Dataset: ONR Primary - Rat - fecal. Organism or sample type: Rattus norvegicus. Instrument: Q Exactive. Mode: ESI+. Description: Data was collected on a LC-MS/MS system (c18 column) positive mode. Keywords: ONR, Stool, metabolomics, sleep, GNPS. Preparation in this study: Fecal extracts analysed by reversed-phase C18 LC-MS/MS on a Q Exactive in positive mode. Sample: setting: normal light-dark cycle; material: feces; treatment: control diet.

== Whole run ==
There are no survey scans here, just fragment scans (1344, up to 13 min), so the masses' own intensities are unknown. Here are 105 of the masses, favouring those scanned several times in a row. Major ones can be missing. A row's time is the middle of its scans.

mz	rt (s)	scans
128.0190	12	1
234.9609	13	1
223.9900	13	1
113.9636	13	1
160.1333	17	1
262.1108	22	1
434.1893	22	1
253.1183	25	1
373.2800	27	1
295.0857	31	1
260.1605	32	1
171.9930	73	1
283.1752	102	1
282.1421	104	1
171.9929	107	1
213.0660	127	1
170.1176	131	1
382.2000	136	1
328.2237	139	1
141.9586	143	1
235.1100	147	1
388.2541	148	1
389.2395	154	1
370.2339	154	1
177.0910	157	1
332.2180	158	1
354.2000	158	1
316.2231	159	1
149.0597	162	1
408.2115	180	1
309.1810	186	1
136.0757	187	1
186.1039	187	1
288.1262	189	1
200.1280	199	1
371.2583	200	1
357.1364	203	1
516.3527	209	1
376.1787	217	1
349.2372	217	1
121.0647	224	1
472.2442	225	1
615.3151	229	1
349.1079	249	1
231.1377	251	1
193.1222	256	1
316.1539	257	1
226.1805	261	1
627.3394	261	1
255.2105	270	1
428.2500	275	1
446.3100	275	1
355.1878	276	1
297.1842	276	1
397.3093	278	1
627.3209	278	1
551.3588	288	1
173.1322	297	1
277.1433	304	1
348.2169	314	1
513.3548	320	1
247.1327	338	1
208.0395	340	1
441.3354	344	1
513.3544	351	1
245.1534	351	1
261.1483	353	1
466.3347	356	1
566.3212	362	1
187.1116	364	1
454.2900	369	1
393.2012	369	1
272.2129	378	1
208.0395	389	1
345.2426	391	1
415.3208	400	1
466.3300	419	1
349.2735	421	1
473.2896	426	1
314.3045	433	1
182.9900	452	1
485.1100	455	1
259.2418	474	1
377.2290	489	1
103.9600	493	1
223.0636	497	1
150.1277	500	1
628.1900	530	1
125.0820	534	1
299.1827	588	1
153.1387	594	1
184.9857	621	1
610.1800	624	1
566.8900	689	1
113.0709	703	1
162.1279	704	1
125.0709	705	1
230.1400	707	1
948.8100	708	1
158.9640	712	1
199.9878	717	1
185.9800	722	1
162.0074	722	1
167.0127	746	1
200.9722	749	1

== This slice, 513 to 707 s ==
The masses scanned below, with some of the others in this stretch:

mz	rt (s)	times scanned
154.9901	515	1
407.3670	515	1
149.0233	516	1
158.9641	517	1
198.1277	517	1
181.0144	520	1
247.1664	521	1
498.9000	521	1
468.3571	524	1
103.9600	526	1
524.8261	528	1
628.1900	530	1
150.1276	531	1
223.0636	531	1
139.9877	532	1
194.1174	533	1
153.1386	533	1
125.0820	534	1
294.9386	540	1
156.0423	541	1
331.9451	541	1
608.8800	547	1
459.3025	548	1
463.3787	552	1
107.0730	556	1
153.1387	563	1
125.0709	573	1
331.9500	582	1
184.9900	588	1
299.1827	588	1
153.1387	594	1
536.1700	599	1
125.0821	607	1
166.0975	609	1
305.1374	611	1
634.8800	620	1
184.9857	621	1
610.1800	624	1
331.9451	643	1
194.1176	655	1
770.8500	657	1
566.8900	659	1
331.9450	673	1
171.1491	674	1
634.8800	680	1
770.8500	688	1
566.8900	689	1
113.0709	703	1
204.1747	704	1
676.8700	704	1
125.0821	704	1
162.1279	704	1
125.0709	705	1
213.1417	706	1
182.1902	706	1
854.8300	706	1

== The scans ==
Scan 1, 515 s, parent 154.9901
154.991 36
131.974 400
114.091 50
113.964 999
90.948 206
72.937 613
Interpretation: Reads as inorganic or metal-containing ion.

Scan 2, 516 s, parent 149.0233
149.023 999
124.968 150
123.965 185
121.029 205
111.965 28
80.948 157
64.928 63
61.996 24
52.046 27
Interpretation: Ion formula C8H5O3+; adduct and structure open.

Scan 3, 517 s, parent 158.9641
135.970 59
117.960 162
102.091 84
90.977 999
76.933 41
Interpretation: Reads as salt cluster ion.

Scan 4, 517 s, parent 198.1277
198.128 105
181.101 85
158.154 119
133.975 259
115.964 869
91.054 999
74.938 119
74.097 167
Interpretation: Ion formula C14H16N+; adduct and structure open. Much of the strong signal is not assigned to this ion.

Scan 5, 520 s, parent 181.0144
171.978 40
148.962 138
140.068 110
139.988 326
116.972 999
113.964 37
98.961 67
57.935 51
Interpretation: Reads as inorganic or metal-containing ion.

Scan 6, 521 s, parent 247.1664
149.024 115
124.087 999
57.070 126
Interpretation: Ion formula C12H19N6+; adduct and structure open. A better scan would help confirm this.
Fragment ions:
  57.070 C4H9+
  124.087 C6H10N3+

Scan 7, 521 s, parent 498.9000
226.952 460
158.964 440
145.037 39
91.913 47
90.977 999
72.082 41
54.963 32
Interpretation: Reads as salt cluster ion.

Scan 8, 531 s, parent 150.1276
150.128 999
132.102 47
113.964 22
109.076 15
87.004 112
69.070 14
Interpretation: Tentative composition C10H16N+.

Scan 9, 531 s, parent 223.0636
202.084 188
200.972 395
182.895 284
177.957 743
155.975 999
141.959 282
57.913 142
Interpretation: Reads as metal adduct ion.

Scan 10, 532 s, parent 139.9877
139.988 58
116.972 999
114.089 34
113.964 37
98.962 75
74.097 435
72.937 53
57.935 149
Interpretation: Reads as inorganic or metal-containing ion. A better scan would help confirm this.

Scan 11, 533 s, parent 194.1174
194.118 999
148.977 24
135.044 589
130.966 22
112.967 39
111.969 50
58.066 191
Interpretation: Ion formula C11H16NO2+; adduct and structure open. A better scan would help confirm this.
Fragment ions:
  58.066 C3H8N+
  135.044 C8H7O2+
  194.118 C11H16NO2+ precursor
Structure candidates for C11H16NO2 [M]+, most likely first:
  (4-carboxyphenyl)methyl-trimethylazanium, C[N+](C)(C)Cc1ccc(C(=O)O)cc1 (0.47)
  none of these (0.53)

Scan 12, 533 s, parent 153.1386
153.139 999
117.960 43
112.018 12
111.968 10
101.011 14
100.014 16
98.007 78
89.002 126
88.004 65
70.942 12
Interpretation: Tentative composition C9H17N2+. This ion alone may not settle the call.

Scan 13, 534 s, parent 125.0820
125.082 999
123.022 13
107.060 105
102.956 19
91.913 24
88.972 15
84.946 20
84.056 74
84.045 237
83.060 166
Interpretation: Tentative composition C5H9N4+.

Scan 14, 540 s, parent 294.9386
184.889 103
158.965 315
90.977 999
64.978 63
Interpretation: Reads as salt cluster ion.

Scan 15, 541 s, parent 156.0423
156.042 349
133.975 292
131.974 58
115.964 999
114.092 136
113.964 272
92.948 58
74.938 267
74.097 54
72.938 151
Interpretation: Reads as inorganic or metal-containing ion.

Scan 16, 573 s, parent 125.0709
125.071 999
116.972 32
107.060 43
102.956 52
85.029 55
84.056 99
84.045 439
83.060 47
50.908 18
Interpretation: Ion formula C6H9N2O+; adduct and structure open.
Fragment ions:
  83.060 C4H7N2+
  84.045 C4H6NO+
  107.060 C6H7N2+
  125.071 C6H9N2O+ precursor

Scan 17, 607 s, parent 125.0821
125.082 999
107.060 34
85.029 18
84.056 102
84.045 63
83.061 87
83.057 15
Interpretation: Ion formula C5H9N4+; adduct and structure open.
Fragment ions:
  83.061 C4H7N2+
  84.056 C3H6N3+
  125.082 C5H9N4+ precursor

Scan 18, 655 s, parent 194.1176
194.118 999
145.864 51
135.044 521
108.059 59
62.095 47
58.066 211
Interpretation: C11H16NO2+; most likely C11H15NO2 as [M+H]+. No structure assigned.
Fragment ions:
  58.066 C3H8N+
  135.044 C8H7O2+
  194.118 C11H16NO2+ precursor
Structure candidates for C11H15NO2 [M+H]+, most likely first:
  1,3-Benzodioxolylbutanamine, CCC(N)Cc1ccc2c(c1)OCO2 (0.35)
  3-[[ethyl(methyl)amino]methyl]benzoic acid, CCN(C)Cc1cccc(C(=O)O)c1 (0.04)
  none of these (0.61)

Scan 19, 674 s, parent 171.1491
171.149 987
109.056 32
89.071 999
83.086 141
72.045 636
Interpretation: C9H19N2O+; most likely C9H18N2O as [M+H]+. No structure assigned.
Fragment ions:
  72.045 C3H6NO+
  83.086 C6H11+
  89.071 C3H9N2O+
  171.149 C9H19N2O+ precursor
Structure candidates for C9H18N2O [M+H]+, most likely first:
  3-Cyclohexyl-1,1-dimethylurea, CN(C)C(=O)NC1CCCCC1 (0.28)
  none of these (0.72)

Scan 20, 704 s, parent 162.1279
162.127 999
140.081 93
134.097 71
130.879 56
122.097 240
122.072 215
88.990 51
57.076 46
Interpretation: Tentative composition C11H16N+.

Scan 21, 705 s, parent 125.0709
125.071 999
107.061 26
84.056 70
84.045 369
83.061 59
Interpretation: Ion formula C6H9N2O+; adduct and structure open. Class: Diazines.
Fragment ions:
  83.061 C4H7N2+
  84.045 C4H6NO+
  107.061 C6H7N2+
  125.071 C6H9N2O+ precursor

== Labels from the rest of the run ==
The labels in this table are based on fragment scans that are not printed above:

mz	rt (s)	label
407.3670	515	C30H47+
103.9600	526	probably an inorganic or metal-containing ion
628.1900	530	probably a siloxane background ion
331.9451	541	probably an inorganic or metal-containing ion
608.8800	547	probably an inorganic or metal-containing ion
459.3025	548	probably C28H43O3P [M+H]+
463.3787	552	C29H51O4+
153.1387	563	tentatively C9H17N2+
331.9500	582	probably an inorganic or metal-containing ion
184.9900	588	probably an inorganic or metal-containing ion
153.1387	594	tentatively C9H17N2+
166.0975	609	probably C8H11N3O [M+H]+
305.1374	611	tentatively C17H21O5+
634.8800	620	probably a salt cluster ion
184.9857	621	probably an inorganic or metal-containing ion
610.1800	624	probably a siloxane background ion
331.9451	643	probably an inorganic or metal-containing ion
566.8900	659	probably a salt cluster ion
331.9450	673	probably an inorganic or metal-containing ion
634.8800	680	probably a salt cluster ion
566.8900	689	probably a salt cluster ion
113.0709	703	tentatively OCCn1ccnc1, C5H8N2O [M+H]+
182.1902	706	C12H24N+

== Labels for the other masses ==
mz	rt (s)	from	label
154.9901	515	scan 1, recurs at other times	probably an inorganic or metal-containing ion (perhaps background, or a peak's tail)
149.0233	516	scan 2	probably C8H5O3+
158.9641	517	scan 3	probably a salt cluster ion
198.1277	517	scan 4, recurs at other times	probably C14H16N+ (the spectrum may be mixed) (perhaps background, or a peak's tail)
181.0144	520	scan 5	probably an inorganic or metal-containing ion
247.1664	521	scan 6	probably C12H19N6+
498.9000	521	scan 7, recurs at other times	probably a salt cluster ion (perhaps background, or a peak's tail)
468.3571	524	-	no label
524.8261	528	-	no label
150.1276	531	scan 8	tentatively C10H16N+
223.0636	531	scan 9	probably a metal adduct ion
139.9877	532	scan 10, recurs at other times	probably an inorganic or metal-containing ion (perhaps background, or a peak's tail)
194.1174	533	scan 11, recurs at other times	probably C11H16NO2+ (perhaps background, or a peak's tail)
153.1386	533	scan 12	tentatively C9H17N2+
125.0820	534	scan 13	tentatively C5H9N4+
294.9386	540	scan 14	probably a salt cluster ion
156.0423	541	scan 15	probably an inorganic or metal-containing ion
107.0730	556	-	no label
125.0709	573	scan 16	C6H9N2O+
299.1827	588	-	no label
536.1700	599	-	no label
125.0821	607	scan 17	C5H9N4+
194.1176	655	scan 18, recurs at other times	probably C11H15NO2 [M+H]+ (perhaps background, or a peak's tail)
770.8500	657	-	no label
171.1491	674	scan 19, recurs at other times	probably C9H18N2O [M+H]+ (perhaps background, or a peak's tail)
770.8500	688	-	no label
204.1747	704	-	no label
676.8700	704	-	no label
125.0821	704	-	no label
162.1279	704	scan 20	tentatively C11H16N+
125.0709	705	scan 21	C6H9N2O+
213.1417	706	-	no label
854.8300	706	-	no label